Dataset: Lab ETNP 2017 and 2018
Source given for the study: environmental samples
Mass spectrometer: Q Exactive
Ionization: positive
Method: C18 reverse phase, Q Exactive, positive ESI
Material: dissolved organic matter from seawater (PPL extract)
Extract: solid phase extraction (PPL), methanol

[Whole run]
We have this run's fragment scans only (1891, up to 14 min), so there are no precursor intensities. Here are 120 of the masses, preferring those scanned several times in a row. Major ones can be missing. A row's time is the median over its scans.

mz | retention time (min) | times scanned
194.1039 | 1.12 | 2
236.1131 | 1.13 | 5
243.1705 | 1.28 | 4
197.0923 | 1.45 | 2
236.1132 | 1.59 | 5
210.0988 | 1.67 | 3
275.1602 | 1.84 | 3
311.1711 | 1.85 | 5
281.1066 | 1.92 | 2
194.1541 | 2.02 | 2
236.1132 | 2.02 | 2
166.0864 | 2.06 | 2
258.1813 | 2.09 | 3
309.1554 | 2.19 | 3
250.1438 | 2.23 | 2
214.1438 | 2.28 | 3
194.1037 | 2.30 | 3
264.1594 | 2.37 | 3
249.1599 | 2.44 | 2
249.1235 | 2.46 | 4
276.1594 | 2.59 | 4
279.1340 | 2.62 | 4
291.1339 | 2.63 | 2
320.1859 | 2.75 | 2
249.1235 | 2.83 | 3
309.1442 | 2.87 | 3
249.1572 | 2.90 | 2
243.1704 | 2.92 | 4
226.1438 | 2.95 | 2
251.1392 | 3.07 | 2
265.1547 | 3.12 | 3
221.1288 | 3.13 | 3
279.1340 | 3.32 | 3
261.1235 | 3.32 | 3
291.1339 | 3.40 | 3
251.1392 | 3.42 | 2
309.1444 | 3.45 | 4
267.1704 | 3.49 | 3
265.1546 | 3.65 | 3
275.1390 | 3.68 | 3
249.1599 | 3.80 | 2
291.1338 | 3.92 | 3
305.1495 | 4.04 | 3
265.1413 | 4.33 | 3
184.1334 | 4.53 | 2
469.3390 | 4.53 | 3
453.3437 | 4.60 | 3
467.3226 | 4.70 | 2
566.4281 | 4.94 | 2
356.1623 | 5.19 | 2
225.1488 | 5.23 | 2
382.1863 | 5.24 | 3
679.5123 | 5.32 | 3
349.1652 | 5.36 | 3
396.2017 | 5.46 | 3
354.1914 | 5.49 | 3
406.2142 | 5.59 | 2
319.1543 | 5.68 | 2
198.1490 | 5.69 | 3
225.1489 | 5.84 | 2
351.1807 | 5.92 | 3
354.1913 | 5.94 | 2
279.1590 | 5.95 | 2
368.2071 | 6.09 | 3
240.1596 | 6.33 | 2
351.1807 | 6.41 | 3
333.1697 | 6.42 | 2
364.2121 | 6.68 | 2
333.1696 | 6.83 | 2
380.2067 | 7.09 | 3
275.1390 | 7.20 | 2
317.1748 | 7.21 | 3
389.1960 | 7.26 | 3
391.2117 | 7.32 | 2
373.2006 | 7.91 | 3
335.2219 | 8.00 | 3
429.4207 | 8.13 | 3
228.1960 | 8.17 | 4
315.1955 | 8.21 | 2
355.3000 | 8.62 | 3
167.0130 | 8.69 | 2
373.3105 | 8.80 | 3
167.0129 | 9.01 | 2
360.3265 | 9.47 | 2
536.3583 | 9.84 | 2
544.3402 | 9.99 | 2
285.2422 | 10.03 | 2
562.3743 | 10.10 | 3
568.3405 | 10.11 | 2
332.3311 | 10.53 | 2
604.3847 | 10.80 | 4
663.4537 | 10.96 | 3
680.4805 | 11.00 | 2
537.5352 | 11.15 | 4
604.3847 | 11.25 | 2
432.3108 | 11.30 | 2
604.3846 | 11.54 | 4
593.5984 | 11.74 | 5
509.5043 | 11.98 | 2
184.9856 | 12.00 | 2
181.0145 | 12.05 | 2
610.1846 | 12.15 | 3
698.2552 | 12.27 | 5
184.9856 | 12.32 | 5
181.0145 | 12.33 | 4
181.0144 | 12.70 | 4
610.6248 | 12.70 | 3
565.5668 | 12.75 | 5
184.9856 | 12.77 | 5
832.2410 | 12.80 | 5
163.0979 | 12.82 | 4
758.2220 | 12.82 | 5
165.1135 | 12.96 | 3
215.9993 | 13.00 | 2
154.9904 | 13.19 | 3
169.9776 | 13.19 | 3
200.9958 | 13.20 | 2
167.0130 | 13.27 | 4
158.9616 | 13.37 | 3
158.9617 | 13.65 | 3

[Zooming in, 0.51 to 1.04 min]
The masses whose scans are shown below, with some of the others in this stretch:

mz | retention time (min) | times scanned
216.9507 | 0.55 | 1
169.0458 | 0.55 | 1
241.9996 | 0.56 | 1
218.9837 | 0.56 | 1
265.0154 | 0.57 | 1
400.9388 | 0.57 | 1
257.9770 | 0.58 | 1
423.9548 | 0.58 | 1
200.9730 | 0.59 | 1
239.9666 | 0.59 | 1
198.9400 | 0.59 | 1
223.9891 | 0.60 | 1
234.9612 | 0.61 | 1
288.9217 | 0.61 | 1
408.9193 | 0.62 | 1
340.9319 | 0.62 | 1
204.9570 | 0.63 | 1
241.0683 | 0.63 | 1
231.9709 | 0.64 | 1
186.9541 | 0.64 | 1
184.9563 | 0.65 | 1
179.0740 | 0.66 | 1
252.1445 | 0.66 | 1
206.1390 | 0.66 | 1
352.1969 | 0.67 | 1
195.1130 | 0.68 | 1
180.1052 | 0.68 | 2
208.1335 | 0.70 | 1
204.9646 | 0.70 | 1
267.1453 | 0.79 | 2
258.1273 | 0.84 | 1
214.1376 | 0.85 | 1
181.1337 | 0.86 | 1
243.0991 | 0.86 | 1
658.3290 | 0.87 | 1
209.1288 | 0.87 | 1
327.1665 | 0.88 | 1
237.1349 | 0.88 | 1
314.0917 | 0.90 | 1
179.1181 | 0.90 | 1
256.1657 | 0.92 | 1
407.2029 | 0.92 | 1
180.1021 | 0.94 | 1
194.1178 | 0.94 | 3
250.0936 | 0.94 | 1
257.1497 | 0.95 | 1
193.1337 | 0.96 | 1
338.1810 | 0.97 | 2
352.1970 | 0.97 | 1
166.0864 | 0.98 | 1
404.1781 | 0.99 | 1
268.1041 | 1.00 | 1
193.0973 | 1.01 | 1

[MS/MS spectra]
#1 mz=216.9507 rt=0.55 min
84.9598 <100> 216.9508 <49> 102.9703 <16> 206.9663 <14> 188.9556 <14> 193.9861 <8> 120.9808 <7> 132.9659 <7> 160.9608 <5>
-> Likely inorganic or metal-containing ion. Confidence 0.80.

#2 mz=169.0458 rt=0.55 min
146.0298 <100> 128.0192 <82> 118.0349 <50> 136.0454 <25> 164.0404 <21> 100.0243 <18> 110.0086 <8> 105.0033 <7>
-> Reads as magnesium adduct ion (MgC5H9N2O3+). Confidence 0.93.

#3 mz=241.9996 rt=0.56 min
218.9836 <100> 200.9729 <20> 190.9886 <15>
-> Likely inorganic or metal-containing ion. Confidence 0.80.

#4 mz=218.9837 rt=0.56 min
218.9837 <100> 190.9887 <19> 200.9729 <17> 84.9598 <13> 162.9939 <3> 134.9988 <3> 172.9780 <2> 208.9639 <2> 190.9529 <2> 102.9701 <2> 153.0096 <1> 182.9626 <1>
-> Reads as calcium adduct ion (CaC8H5NO4+). Confidence 0.67.

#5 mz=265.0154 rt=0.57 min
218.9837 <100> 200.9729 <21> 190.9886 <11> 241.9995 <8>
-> Likely metal adduct ion. Confidence 0.66.

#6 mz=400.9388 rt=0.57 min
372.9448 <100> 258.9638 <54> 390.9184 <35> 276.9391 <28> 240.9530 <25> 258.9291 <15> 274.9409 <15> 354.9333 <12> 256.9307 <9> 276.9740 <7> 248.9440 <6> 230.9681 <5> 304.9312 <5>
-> Likely inorganic or metal-containing ion. Confidence 0.80.

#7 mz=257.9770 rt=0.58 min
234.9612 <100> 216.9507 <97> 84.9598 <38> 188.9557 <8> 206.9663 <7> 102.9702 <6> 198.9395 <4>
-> Likely inorganic or metal-containing ion. Confidence 0.80.

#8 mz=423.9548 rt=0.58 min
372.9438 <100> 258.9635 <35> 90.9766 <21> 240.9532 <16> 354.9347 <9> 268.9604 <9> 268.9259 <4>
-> Likely inorganic or metal-containing ion. Confidence 0.80.

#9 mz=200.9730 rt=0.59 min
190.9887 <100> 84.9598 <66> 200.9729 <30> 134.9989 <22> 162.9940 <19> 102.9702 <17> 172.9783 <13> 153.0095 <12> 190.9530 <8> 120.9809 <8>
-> Reads as calcium adduct ion (CaC8H3NO3+). Confidence 0.93.

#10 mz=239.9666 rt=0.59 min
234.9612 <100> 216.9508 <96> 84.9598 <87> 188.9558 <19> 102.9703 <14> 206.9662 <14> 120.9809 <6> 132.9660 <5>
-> Likely inorganic or metal-containing ion. Confidence 0.80.

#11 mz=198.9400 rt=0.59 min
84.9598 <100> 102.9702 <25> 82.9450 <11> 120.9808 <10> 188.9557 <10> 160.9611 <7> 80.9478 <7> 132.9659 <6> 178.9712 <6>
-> Likely inorganic or metal-containing ion. Confidence 0.80.

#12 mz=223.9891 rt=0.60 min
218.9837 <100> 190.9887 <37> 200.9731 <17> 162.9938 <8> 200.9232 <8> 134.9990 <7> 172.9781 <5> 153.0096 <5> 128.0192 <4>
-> Likely metal adduct ion. Confidence 0.58.

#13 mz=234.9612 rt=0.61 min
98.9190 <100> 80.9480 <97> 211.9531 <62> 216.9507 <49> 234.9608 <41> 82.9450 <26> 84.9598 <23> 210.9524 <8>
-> Likely inorganic or metal-containing ion. Confidence 0.80.

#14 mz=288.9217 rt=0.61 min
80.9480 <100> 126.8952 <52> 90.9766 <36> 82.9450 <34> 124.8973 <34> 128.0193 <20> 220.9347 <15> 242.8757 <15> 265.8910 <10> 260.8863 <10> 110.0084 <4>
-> Likely inorganic or metal-containing ion. Confidence 0.80.

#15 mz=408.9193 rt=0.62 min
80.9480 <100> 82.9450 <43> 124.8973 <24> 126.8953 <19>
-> Likely inorganic or metal-containing ion. Confidence 0.80.

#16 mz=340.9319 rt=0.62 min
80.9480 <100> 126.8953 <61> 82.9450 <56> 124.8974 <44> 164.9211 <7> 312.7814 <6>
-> Likely inorganic or metal-containing ion. Confidence 0.80.

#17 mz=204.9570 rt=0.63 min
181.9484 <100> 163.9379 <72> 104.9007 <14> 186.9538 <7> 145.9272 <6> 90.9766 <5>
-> Likely inorganic or metal-containing ion. Confidence 0.80.

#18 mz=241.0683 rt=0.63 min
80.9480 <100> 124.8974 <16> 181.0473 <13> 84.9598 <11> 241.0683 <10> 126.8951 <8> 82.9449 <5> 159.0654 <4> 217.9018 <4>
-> Ion formula C9H14NaO6+; adduct and structure open. Some main peaks are unassigned, so the spectrum may be mixed.

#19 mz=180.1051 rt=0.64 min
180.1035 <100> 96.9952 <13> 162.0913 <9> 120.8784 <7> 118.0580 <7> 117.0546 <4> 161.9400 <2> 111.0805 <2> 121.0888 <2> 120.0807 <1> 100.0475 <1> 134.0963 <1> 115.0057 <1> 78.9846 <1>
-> No confident match or formula.

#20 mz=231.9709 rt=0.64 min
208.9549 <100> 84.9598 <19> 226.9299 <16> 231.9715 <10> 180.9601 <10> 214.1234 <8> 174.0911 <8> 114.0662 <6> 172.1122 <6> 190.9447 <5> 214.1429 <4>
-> No confident match or formula.

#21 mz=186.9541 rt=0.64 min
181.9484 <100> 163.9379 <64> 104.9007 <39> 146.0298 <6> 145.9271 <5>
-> Likely inorganic or metal-containing ion. Confidence 0.80.

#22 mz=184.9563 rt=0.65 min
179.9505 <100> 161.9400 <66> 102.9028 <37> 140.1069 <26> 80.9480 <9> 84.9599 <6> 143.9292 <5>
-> Likely inorganic or metal-containing ion. Confidence 0.80.

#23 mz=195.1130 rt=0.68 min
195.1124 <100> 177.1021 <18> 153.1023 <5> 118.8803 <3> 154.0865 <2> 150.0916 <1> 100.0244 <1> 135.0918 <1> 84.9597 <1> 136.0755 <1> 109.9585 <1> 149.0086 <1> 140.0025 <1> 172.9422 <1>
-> Ion C10H15N2O2+, likely [M+H]+ of C10H14N2O2; structure open. Confidence 0.97.
Annotated peaks: m/z 195.1124 C10H15N2O2+ precursor; m/z 177.1021 C10H13N2O+ (loss of H2O); m/z 154.0865 C8H12NO2+ (loss of C2H3N); m/z 153.1023 C8H13N2O+ (loss of C2H2O); m/z 150.0916 C9H12NO+ (loss of CH3NO); m/z 136.0755 C8H10NO+ (loss of C2H5NO); m/z 135.0918 C8H11N2+ (loss of C2H4O2)
Chance of each structure for C10H14N2O2 [M+H]+: 10% CC(=O)Nc1c(C)cnc(CO)c1C (in silico); 3% CC(=O)Nc1c(C)cc(C)c(N)c1O (in silico); 87% none of these

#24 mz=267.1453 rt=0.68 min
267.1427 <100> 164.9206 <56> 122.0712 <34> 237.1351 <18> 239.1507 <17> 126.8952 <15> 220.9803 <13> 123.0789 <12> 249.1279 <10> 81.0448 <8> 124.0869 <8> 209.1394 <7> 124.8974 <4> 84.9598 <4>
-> Neutral losses: CO to 239.1507, CH2O to 237.1351. Fragments with one fitting formula: 124.0869 C6H10N3+, 122.0712 C6H8N3+, 81.0448 C4H5N2+.

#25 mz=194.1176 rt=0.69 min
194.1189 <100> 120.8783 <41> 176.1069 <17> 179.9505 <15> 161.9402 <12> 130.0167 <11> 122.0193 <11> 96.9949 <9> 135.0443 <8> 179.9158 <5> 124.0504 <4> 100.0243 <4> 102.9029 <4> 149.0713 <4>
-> Tentative composition C11H16NO2+.

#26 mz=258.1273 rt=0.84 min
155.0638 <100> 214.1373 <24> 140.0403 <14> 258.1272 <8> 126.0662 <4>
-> Best formula C11H19N3O2S as [M+H]+; not identified further.
Annotated peaks: m/z 258.1272 C11H20N3O2S+ precursor; m/z 214.1373 C10H20N3S+ (loss of CO2); m/z 155.0638 C7H11N2S+; m/z 140.0403 C6H8N2S+•; m/z 126.0662 C5H8N3O+

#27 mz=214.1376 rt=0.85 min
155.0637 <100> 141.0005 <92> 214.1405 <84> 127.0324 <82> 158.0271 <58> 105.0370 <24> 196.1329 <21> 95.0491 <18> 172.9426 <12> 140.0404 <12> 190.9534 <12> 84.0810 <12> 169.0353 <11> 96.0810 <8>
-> Neutral losses: C3H9N to 155.0637. Fragments with one fitting formula: 96.0810 C6H10N+, 84.0810 C5H10N+.

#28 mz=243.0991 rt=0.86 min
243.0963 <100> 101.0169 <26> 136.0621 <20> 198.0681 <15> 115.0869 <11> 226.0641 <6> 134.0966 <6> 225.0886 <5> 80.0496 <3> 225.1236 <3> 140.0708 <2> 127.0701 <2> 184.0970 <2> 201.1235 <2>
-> Neutral losses: H2O to 225.0886. Fragments with one fitting formula: 140.0708 C7H10NO2+, 136.0621 C5H6N5+, 134.0966 C9H12N+, 115.0869 C5H11N2O+, 80.0496 C5H6N+. Commonly read as 136.0621 (protonated adenine), though other structures fit.

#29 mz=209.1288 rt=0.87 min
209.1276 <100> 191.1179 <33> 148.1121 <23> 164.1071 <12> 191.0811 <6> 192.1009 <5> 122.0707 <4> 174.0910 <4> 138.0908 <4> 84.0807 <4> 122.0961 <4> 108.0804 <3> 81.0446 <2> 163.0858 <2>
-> Ion formula C11H17N2O2+; adduct and structure open. Confidence 0.96.
Annotated peaks: m/z 209.1276 C11H17N2O2+ precursor; m/z 191.1179 C11H15N2O+ (loss of H2O); m/z 174.0910 C11H12NO+ (loss of H2O + NH3); m/z 164.1071 C10H14NO+ (loss of CH3NO); m/z 163.0858 C9H11N2O+ (loss of C2H6O); m/z 148.1121 C10H14N+ (loss of CH3NO2); m/z 138.0908 C8H12NO+ (loss of C3H5NO); m/z 122.0961 C8H12N+ (loss of C3H5NO2); m/z 108.0804 C7H10N+; m/z 84.0807 C5H10N+; m/z 81.0446 C4H5N2+

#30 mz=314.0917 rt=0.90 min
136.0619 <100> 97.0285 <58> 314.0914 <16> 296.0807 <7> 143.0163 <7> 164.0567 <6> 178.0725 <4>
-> [M+H]+ of 5'-Deoxy-5'-(methylsulfinyl)adenosine (C11H15N5O4S); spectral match. CS(=O)CC1OC(n2cnc3c(N)ncnc32)C(O)C1O. (Nucleosides, nucleotides, and analogues > 5'-deoxyribonucleosides).
Annotated peaks: m/z 314.0914 C11H16N5O4S+ precursor; m/z 178.0725 C7H8N5O+; m/z 164.0567 C6H6N5O+; m/z 143.0163 C6H7O2S+; m/z 136.0619 C5H6N5+ protonated adenine; m/z 97.0285 C5H5O2+

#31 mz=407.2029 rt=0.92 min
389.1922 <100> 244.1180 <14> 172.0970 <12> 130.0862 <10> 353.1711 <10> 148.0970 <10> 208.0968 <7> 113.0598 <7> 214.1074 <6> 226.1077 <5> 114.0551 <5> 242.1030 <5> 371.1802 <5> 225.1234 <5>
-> Tentative composition C17H31N2O9+. Confidence 0.89.
Annotated peaks: m/z 389.1922 C17H29N2O8+ (loss of H2O); m/z 371.1802 C17H27N2O7+ (loss of 2 H2O); m/z 353.1711 C17H25N2O6+ (loss of 3 H2O); m/z 244.1180 C11H18NO5+; m/z 242.1030 C11H16NO5+; m/z 226.1077 C11H16NO4+; m/z 225.1234 C11H17N2O3+; m/z 214.1074 C10H16NO4+; m/z 208.0968 C11H14NO3+; m/z 172.0970 C8H14NO3+; m/z 148.0970 C6H14NO3+; m/z 130.0862 C6H12NO2+; m/z 114.0551 C5H8NO2+; m/z 113.0598 C6H9O2+

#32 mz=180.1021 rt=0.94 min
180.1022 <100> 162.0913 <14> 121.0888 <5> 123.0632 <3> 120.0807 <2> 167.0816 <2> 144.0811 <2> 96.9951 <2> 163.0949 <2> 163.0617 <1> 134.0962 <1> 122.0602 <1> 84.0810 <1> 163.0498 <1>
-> Ion C10H14NO2+, likely [M+H]+ of C10H13NO2; structure open. Confidence 0.98.
Annotated peaks: m/z 180.1022 C10H14NO2+ precursor; m/z 162.0913 C10H12NO+ (loss of H2O); m/z 144.0811 C10H10N+ (loss of 2 H2O); m/z 134.0962 C9H12N+ (loss of CH2O2); m/z 122.0602 C7H8NO+ (loss of C3H6O); m/z 120.0807 C8H10N+ (loss of C2H4O2); m/z 84.0810 C5H10N+ (loss of C5H4O2)
Chance of each structure: 11% Sulcatin, Cc1cc[n+](C)cc1CCC(=O)O as [M]+; 5% 8-hydroxy-5-methyl-5,6,7,8-tetrahydro-1H-quinolin-4-one, CC1CCC(O)c2[nH]ccc(=O)c21 as [M+H]+; 84% none of these

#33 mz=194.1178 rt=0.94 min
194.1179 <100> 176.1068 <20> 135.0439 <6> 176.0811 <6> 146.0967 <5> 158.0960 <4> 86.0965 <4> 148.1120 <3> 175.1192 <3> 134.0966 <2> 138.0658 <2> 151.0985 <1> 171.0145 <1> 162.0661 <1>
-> Ion C11H16NO2+, likely [M+H]+ of C11H15NO2; structure open. Confidence 0.74.
Annotated peaks: m/z 194.1179 C11H16NO2+ precursor; m/z 176.1068 C11H14NO+ (loss of H2O); m/z 158.0960 C11H12N+ (loss of 2 H2O); m/z 148.1120 C10H14N+ (loss of CH2O2); m/z 146.0967 C10H12N+ (loss of CH4O2); m/z 135.0439 C8H7O2+ (loss of C3H9N); m/z 134.0966 C9H12N+ (loss of C2H4O2); m/z 86.0965 C5H12N+

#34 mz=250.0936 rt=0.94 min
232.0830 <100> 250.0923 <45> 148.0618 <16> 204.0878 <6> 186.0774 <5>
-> Ion C10H12N5O3+, likely [M+H]+ of C10H11N5O3; structure open. Confidence 0.97.
Annotated peaks: m/z 250.0923 C10H12N5O3+ precursor; m/z 232.0830 C10H10N5O2+ (loss of H2O); m/z 204.0878 C9H10N5O+ (loss of CH2O2); m/z 186.0774 C9H8N5+ (loss of CH2O2 + H2O); m/z 148.0618 C6H6N5+
Chance of each structure for C10H11N5O3 [M+H]+: 8% O=C(O)C(=CCNc1ncnc2nc[nH]c12)CO (in silico); 6% 8,5'-Cyclo-2'-deoxyadenosine, Nc1ncnc2c1nc1n2C2CC(O)C(O2)C1O; 86% none of these

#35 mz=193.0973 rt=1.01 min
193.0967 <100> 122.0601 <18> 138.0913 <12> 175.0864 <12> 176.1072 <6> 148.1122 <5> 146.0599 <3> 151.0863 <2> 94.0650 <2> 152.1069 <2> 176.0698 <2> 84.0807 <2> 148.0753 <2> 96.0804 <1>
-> Ion formula C10H13N2O2+; adduct and structure open. Confidence 0.99.
Annotated peaks: m/z 193.0967 C10H13N2O2+ precursor; m/z 176.0698 C10H10NO2+ (loss of NH3); m/z 175.0864 C10H11N2O+ (loss of H2O); m/z 151.0863 C8H11N2O+ (loss of C2H2O); m/z 148.0753 C9H10NO+ (loss of CH3NO); m/z 146.0599 C9H8NO+ (loss of CH5NO); m/z 138.0913 C8H12NO+ (loss of C2HNO); m/z 122.0601 C7H8NO+ (loss of C3H5NO); m/z 96.0804 C6H10N+ (loss of C4H3NO2); m/z 94.0650 C6H8N+ (loss of C4H5NO2); m/z 84.0807 C5H10N+

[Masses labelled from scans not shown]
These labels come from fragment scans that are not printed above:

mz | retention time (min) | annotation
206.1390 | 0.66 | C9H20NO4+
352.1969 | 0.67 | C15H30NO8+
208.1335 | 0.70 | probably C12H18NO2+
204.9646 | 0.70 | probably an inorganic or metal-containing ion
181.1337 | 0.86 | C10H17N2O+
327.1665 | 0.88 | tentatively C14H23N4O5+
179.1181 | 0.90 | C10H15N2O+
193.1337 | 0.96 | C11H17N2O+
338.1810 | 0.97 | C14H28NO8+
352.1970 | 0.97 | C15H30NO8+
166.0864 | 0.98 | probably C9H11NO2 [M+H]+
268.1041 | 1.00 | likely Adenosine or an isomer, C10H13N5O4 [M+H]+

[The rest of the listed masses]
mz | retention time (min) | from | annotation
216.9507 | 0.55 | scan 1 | probably an inorganic or metal-containing ion
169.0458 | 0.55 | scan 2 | probably a magnesium adduct ion
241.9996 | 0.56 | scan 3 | probably an inorganic or metal-containing ion
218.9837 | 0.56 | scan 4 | probably a calcium adduct ion
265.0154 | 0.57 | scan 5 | probably a metal adduct ion
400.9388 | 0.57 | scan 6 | probably an inorganic or metal-containing ion
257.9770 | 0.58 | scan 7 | probably an inorganic or metal-containing ion
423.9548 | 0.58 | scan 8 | probably an inorganic or metal-containing ion
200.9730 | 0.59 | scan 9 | probably a calcium adduct ion
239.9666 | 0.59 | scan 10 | probably an inorganic or metal-containing ion
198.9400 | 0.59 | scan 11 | probably an inorganic or metal-containing ion
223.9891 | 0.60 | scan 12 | probably a metal adduct ion
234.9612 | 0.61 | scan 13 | probably an inorganic or metal-containing ion
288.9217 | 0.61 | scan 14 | probably an inorganic or metal-containing ion
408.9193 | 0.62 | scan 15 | probably an inorganic or metal-containing ion
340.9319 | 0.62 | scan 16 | probably an inorganic or metal-containing ion
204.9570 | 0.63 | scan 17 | probably an inorganic or metal-containing ion
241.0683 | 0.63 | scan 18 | probably C9H14NaO6+ (the spectrum may be mixed)
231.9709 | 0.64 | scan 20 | not assigned
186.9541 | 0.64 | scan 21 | probably an inorganic or metal-containing ion
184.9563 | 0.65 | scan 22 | probably an inorganic or metal-containing ion
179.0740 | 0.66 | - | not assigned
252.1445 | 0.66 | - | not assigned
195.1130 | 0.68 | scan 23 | probably C10H14N2O2 [M+H]+
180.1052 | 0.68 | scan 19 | not assigned
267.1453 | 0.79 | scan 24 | not assigned
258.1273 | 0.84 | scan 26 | probably C11H19N3O2S [M+H]+
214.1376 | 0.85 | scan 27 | not assigned
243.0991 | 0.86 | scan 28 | not assigned
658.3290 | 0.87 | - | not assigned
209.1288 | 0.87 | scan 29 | C11H17N2O2+
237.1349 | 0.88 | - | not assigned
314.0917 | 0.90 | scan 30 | putatively 5'-Deoxy-5'-(methylsulfinyl)adenosine, C11H15N5O4S [M+H]+
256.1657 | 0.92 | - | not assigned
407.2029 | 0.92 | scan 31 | tentatively C17H31N2O9+
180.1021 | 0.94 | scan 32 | probably C10H13NO2 [M+H]+
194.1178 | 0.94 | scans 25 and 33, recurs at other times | probably C11H15NO2 [M+H]+ (perhaps background, or a peak's tail)
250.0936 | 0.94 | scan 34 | probably C10H11N5O3 [M+H]+
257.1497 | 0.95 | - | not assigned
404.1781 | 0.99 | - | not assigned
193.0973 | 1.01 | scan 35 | C10H13N2O2+